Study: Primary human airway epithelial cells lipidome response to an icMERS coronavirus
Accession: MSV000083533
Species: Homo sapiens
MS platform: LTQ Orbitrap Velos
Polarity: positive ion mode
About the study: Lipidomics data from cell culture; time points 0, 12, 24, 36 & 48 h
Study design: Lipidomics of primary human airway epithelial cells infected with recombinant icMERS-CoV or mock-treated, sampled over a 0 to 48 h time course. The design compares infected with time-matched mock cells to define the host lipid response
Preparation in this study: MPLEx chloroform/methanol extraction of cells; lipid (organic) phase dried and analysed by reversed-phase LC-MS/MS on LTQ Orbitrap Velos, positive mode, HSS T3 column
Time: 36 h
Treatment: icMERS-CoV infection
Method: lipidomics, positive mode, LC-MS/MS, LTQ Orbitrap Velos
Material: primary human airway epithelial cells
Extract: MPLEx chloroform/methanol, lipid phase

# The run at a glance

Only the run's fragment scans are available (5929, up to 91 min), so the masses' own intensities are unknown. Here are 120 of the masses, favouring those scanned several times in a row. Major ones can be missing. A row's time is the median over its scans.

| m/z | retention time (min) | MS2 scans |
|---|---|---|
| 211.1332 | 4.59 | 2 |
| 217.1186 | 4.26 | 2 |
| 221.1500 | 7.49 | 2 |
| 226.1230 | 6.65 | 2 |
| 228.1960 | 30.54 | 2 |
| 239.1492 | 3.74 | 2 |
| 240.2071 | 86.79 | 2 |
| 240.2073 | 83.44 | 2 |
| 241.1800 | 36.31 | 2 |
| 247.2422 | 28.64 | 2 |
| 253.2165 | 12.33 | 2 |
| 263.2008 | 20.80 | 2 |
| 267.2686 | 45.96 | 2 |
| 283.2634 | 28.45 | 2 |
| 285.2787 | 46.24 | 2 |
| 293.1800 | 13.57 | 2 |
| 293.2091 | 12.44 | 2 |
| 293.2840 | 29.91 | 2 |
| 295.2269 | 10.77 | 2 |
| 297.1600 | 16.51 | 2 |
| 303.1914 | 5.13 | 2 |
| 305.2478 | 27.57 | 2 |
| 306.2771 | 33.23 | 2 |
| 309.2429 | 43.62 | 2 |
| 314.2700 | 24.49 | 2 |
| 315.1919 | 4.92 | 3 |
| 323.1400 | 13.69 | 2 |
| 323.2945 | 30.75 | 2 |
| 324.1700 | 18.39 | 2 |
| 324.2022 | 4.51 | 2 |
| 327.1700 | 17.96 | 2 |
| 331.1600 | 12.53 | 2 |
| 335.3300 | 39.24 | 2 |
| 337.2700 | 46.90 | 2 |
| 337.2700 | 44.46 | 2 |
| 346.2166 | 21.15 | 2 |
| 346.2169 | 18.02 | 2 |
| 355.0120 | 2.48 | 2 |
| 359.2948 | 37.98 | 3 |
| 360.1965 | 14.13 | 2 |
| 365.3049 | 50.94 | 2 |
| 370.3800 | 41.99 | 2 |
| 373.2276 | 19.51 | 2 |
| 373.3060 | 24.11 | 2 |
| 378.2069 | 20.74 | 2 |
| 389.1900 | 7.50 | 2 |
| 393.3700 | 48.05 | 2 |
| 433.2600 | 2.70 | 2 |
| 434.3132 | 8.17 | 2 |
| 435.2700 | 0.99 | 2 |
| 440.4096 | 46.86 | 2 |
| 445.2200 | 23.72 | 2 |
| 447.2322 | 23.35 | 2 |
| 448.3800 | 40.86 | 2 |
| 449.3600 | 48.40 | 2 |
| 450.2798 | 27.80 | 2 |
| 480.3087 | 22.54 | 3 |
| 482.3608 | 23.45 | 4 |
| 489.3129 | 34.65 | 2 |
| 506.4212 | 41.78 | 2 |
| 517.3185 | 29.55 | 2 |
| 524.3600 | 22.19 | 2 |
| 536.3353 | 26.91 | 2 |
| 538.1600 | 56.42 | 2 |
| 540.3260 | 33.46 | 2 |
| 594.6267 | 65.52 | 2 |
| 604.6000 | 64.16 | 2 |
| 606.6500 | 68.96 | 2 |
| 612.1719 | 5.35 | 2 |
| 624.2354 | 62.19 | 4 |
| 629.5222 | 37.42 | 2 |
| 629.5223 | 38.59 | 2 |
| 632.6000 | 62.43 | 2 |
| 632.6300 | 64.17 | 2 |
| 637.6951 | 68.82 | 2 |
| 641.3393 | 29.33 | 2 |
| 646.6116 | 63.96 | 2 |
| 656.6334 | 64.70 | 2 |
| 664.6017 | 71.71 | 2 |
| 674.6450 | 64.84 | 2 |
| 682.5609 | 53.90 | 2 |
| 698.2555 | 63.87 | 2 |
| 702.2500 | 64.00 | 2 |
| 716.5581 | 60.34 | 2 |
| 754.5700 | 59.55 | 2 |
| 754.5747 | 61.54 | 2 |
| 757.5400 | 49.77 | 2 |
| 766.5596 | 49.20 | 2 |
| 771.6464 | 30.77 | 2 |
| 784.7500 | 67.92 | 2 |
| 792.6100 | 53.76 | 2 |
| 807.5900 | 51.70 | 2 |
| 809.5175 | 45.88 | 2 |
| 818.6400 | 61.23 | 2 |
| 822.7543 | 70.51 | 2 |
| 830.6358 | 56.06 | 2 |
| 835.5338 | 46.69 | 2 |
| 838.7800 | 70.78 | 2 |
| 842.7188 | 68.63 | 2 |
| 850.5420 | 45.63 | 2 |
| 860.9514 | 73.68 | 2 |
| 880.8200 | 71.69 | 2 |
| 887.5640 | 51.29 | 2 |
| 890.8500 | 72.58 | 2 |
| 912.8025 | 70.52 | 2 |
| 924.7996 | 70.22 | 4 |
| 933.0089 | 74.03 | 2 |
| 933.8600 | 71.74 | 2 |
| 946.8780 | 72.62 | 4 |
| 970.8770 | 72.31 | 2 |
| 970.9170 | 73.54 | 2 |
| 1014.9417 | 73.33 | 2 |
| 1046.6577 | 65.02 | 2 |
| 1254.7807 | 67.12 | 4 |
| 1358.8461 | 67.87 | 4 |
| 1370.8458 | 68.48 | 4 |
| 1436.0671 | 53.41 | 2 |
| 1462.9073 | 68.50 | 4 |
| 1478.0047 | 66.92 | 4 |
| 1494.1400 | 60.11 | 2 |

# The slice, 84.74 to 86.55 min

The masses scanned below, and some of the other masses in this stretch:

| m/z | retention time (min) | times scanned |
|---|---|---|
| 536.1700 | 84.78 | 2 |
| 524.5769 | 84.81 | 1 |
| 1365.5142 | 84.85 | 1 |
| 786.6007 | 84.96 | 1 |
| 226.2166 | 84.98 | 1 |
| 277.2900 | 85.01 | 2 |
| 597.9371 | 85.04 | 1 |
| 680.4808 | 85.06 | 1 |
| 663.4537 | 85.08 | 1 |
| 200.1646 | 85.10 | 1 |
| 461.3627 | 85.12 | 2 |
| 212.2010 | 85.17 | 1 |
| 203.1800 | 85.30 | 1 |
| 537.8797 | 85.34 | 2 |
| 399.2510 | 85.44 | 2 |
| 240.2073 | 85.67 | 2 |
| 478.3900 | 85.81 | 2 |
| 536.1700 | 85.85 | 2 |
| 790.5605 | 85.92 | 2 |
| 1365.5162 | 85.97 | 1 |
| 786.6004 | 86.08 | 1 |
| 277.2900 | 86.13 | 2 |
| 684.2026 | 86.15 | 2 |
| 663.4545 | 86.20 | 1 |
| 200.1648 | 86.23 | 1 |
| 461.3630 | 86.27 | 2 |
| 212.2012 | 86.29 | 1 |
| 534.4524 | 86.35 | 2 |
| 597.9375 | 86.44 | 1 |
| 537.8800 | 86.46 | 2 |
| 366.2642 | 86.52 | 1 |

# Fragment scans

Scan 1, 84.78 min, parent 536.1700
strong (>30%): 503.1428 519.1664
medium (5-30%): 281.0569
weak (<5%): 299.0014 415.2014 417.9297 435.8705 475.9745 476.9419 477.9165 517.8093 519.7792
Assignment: Likely siloxane background ion. A better scan would help confirm this. (p = 0.93)

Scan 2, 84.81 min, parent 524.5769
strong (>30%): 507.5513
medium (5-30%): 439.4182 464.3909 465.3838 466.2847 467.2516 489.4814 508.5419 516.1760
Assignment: Composition C35H74NO+; not identified further. (p = 0.92).
Assigned peaks: m/z 507.5513 C35H71O+

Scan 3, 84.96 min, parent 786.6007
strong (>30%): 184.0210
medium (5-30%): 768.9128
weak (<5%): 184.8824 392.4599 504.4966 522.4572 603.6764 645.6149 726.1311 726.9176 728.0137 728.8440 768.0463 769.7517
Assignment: Ion formula probably C44H85NO8P+. A better scan would help confirm this.

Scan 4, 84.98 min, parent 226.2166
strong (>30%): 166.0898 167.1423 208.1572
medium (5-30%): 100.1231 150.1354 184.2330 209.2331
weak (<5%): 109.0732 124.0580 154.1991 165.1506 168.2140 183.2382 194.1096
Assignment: Ion formula probably C14H28NO+. Much of the strong signal is not assigned to this ion.

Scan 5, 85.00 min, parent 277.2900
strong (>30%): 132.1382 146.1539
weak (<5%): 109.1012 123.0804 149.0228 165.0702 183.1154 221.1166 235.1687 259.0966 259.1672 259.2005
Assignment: No formula scored well. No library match.

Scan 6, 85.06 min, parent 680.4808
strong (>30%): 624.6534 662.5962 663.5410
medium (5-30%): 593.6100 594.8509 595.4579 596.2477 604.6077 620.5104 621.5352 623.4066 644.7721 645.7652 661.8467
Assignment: Ion formula probably C42H67NO4P+. This ion alone may not settle the call.

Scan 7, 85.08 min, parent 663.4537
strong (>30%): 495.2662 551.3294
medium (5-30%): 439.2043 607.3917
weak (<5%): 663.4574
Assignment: Likely Tris(2,4-di-tert-butylphenyl)phosphate, CC(C)(C)c1ccc(OP(=O)(Oc2ccc(C(C)(C)C)cc2C(C)(C)C)Oc2ccc(C(C)(C)C)cc2C(C)(C)C)c(C(C)(C)C)c1 (C42H63O4P, [M+H]+). (p = 0.80). Likely class: Organic phosphoric acids and derivatives.
Ranked candidates for C42H63O4P [M+H]+: Tris(2,4-di-tert-butylphenyl)phosphate, CC(C)(C)c1ccc(OP(=O)(Oc2ccc(C(C)(C)C)cc2C(C)(C)C)Oc2ccc(C(C)(C)C)cc2C(C)(C)C)c(C(C)(C)C)c1 (0.80) | tris(3,5-ditert-butylphenyl) phosphate, CC(C)(C)c1cc(OP(=O)(Oc2cc(C(C)(C)C)cc(C(C)(C)C)c2)Oc2cc(C(C)(C)C)cc(C(C)(C)C)c2)cc(C(C)(C)C)c1 (0.04) | none of these (0.16)
Assigned peaks: m/z 439.2043 C26H32O4P+ | m/z 495.2662 C30H40O4P+ | m/z 551.3294 C34H48O4P+ | m/z 607.3917 C38H56O4P+ | m/z 663.4574 C42H64O4P+ precursor

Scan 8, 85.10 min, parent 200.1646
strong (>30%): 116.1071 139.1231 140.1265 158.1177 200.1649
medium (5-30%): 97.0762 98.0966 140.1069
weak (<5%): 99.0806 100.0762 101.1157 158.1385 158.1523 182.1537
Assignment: C11H22NO2+; most likely C11H21NO2 as [M+H]+. No structure assigned. (p = 0.74).
Assigned peaks: m/z 98.0966 C6H12N+ | m/z 116.1071 C6H14NO+ | m/z 140.1069 C8H14NO+ | m/z 158.1177 C8H16NO2+ | m/z 200.1649 C11H22NO2+ precursor

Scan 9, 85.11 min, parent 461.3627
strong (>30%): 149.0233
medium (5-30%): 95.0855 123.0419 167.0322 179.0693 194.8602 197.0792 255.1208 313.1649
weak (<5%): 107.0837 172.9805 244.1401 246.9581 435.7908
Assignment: C29H49O4+; most likely C29H48O4 as [M+H]+. No structure assigned. A better scan would help confirm this. (p = 0.77).
Ranked candidates for C29H48O4 [M+H]+: 1-O-decyl 2-O-undecyl benzene-1,2-dicarboxylate, CCCCCCCCCCCOC(=O)c1ccccc1C(=O)OCCCCCCCCCC (0.11) | 2-henicosoxycarbonylbenzoic acid, CCCCCCCCCCCCCCCCCCCCCOC(=O)c1ccccc1C(=O)O (0.10) | none of these (0.79)
Assigned peaks: m/z 95.0855 C7H11+ | m/z 149.0233 C8H5O3+ | m/z 179.0693 C10H11O3+

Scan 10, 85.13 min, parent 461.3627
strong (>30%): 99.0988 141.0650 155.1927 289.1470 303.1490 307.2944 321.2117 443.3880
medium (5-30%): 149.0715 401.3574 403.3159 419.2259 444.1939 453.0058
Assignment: Ion formula probably C29H49O4+. A better scan would help confirm this. Much of the strong signal is not assigned to this ion.

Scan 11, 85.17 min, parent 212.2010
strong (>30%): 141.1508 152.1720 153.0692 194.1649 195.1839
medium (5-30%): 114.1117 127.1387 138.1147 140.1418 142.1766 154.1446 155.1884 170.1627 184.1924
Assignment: Ion formula probably C13H26NO+. Much of the strong signal is not assigned to this ion.

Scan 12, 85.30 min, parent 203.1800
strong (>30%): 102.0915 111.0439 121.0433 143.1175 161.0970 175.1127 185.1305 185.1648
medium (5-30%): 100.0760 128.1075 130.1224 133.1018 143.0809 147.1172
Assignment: Losses from the precursor: C4H8 to 147.1172. Fragments with one fitting formula: 147.1172 C11H15+, 133.1018 C10H13+. No formula scored well. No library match.

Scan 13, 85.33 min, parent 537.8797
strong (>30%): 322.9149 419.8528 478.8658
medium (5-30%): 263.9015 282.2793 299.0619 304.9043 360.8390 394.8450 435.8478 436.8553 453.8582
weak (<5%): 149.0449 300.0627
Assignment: Likely inorganic or metal-containing ion. (p = 0.80)

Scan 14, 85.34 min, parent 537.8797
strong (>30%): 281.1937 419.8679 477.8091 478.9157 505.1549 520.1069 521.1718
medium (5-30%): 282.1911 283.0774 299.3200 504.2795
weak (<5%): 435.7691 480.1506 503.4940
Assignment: Likely inorganic or metal-containing ion. A better scan would help confirm this. (p = 0.78)

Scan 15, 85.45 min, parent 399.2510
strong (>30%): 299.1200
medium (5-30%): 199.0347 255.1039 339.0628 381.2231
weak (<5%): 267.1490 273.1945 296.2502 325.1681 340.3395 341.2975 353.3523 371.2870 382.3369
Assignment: Composition C18H40O7P+; not identified further. A better scan would help confirm this. Much of the strong signal is not assigned to this ion.

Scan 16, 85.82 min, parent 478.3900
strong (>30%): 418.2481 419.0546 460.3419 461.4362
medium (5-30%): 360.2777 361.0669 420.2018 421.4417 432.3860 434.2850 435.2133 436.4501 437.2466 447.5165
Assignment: Ion formula probably C29H52NO4+. Much of the strong signal is not assigned to this ion.

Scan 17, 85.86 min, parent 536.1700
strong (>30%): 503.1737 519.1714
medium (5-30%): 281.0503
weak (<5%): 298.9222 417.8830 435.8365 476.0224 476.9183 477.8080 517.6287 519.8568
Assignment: Likely siloxane background ion. A better scan would help confirm this. (p = 0.93)

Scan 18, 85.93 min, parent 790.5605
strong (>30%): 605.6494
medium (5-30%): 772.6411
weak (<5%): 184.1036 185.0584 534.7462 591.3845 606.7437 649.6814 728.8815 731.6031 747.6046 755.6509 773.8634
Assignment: Composition C42H81NO10P+; not identified further. A better scan would help confirm this. Much of the strong signal is not assigned to this ion.

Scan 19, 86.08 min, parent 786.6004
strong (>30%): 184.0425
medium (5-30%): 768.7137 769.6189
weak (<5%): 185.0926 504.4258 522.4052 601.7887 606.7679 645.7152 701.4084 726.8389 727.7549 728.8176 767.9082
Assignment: Ion formula probably C44H85NO8P+.

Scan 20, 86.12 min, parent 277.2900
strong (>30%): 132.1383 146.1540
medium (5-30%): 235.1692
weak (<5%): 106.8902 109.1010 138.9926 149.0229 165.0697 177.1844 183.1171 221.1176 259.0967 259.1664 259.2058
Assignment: No formula scored well. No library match.

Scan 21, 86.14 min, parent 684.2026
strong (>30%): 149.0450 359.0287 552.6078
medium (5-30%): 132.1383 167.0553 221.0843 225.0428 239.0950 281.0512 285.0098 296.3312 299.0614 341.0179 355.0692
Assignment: Likely siloxane background ion. (p = 0.95)

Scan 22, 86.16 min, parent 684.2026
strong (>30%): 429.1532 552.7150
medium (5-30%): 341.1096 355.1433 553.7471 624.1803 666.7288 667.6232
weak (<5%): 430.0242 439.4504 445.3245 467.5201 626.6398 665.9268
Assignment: Likely siloxane background ion. A better scan would help confirm this. (p = 0.93)

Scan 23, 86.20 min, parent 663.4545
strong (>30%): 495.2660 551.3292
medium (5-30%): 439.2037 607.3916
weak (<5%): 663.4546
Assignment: Likely Tris(2,4-di-tert-butylphenyl)phosphate, CC(C)(C)c1ccc(OP(=O)(Oc2ccc(C(C)(C)C)cc2C(C)(C)C)Oc2ccc(C(C)(C)C)cc2C(C)(C)C)c(C(C)(C)C)c1 (C42H63O4P, [M+H]+). (p = 0.80). Likely class: Organic phosphoric acids and derivatives.
Ranked candidates for C42H63O4P [M+H]+: Tris(2,4-di-tert-butylphenyl)phosphate, CC(C)(C)c1ccc(OP(=O)(Oc2ccc(C(C)(C)C)cc2C(C)(C)C)Oc2ccc(C(C)(C)C)cc2C(C)(C)C)c(C(C)(C)C)c1 (0.80) | tris(3,5-ditert-butylphenyl) phosphate, CC(C)(C)c1cc(OP(=O)(Oc2cc(C(C)(C)C)cc(C(C)(C)C)c2)Oc2cc(C(C)(C)C)cc(C(C)(C)C)c2)cc(C(C)(C)C)c1 (0.04) | none of these (0.16)
Assigned peaks: m/z 439.2037 C26H32O4P+ | m/z 495.2660 C30H40O4P+ | m/z 551.3292 C34H48O4P+ | m/z 607.3916 C38H56O4P+ | m/z 663.4546 C42H64O4P+ precursor

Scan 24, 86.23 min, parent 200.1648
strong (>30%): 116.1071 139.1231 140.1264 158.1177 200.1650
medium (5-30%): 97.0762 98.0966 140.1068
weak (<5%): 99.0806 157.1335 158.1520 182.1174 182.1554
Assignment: C11H22NO2+; most likely C11H21NO2 as [M+H]+. No structure assigned. (p = 0.74).
Assigned peaks: m/z 98.0966 C6H12N+ | m/z 116.1071 C6H14NO+ | m/z 140.1068 C8H14NO+ | m/z 158.1177 C8H16NO2+ | m/z 200.1650 C11H22NO2+ precursor

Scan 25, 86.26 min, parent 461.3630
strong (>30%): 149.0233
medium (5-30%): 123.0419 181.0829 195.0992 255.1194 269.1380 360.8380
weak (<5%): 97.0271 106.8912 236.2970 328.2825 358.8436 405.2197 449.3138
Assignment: C29H49O4+; most likely C29H48O4 as [M+H]+. No structure assigned. A better scan would help confirm this. (p = 0.88).
Ranked candidates for C29H48O4 [M+H]+: 1-O-decyl 2-O-undecyl benzene-1,2-dicarboxylate, CCCCCCCCCCCOC(=O)c1ccccc1C(=O)OCCCCCCCCCC (0.19) | 2-henicosoxycarbonylbenzoic acid, CCCCCCCCCCCCCCCCCCCCCOC(=O)c1ccccc1C(=O)O (0.09) | none of these (0.72)
Assigned peaks: m/z 149.0233 C8H5O3+

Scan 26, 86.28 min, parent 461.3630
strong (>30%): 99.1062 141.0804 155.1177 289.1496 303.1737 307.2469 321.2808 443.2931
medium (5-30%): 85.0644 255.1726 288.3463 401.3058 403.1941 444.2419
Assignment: Ion formula probably C29H49O4+. A better scan would help confirm this. Much of the strong signal is not assigned to this ion.

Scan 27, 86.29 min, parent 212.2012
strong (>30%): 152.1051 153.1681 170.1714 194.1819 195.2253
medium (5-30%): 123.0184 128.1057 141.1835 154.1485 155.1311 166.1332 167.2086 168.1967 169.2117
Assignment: Ion formula probably C13H26NO+. A better scan would help confirm this. Much of the strong signal is not assigned to this ion.

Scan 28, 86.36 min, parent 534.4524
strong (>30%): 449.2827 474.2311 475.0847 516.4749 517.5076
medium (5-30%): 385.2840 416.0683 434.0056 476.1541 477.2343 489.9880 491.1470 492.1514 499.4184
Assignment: Ion formula probably C33H60NO4+.

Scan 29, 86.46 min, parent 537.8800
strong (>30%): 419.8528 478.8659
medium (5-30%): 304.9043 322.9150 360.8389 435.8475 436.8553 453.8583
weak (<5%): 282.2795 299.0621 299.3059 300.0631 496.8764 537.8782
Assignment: Likely inorganic or metal-containing ion. (p = 0.80)

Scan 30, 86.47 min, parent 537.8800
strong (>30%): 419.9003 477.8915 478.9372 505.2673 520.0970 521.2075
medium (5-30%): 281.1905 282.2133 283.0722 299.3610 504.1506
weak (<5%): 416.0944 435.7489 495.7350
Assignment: Likely inorganic or metal-containing ion. A better scan would help confirm this. (p = 0.78)

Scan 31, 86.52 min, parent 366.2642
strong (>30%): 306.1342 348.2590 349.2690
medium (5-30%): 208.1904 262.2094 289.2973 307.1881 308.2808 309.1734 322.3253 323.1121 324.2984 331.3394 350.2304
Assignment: Ion formula probably C21H36NO4+.

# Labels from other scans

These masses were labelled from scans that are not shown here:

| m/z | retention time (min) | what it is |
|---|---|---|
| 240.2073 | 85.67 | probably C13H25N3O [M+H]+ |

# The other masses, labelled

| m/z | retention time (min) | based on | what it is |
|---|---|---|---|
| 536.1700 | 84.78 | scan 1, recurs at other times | probably a siloxane background ion (perhaps background, or a peak's tail) |
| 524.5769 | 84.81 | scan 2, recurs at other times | C35H74NO+ (perhaps background, or a peak's tail) |
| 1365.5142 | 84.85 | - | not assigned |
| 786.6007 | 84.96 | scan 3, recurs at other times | tentatively C44H85NO8P+ (perhaps background, or a peak's tail) |
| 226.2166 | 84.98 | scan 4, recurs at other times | tentatively C14H28NO+ (the spectrum may be mixed) (perhaps background, or a peak's tail) |
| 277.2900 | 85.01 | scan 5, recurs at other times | not assigned (perhaps background, or a peak's tail) |
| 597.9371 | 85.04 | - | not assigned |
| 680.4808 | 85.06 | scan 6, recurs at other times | tentatively C42H67NO4P+ (perhaps background, or a peak's tail) |
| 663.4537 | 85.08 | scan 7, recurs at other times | likely Tris(2,4-di-tert-butylphenyl)phosphate, C42H63O4P [M+H]+, usually a lab contaminant (perhaps background, or a peak's tail) |
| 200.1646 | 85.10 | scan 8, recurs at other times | probably C11H21NO2 [M+H]+ (perhaps background, or a peak's tail) |
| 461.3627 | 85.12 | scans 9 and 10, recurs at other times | probably C29H48O4 [M+H]+ (perhaps background, or a peak's tail) |
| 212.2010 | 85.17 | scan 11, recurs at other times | tentatively C13H26NO+ (the spectrum may be mixed) (perhaps background, or a peak's tail) |
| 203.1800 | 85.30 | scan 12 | not assigned |
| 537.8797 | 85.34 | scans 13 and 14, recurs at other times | probably an inorganic or metal-containing ion (perhaps background, or a peak's tail) |
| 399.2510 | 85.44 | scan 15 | probably C18H40O7P+ (the spectrum may be mixed) |
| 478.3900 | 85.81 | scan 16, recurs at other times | tentatively C29H52NO4+ (the spectrum may be mixed) (perhaps background, or a peak's tail) |
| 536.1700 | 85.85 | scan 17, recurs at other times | probably a siloxane background ion (perhaps background, or a peak's tail) |
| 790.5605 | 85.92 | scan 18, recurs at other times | probably C42H81NO10P+ (the spectrum may be mixed) (perhaps background, or a peak's tail) |
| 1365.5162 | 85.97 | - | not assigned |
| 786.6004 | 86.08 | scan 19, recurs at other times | tentatively C44H85NO8P+ (perhaps background, or a peak's tail) |
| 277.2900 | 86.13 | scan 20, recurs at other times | not assigned (perhaps background, or a peak's tail) |
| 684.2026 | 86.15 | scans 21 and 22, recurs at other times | probably a siloxane background ion (perhaps background, or a peak's tail) |
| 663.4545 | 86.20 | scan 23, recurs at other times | likely Tris(2,4-di-tert-butylphenyl)phosphate, C42H63O4P [M+H]+, usually a lab contaminant (perhaps background, or a peak's tail) |
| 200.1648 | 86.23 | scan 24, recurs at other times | probably C11H21NO2 [M+H]+ (perhaps background, or a peak's tail) |
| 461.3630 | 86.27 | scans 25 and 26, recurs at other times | probably C29H48O4 [M+H]+ (perhaps background, or a peak's tail) |
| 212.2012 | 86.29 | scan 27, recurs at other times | tentatively C13H26NO+ (the spectrum may be mixed) (perhaps background, or a peak's tail) |
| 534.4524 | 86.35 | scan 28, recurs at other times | tentatively C33H60NO4+ (perhaps background, or a peak's tail) |
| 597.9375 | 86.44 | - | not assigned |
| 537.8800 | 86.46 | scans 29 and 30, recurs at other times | probably an inorganic or metal-containing ion (perhaps background, or a peak's tail) |
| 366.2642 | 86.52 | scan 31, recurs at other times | tentatively C21H36NO4+ (perhaps background, or a peak's tail) |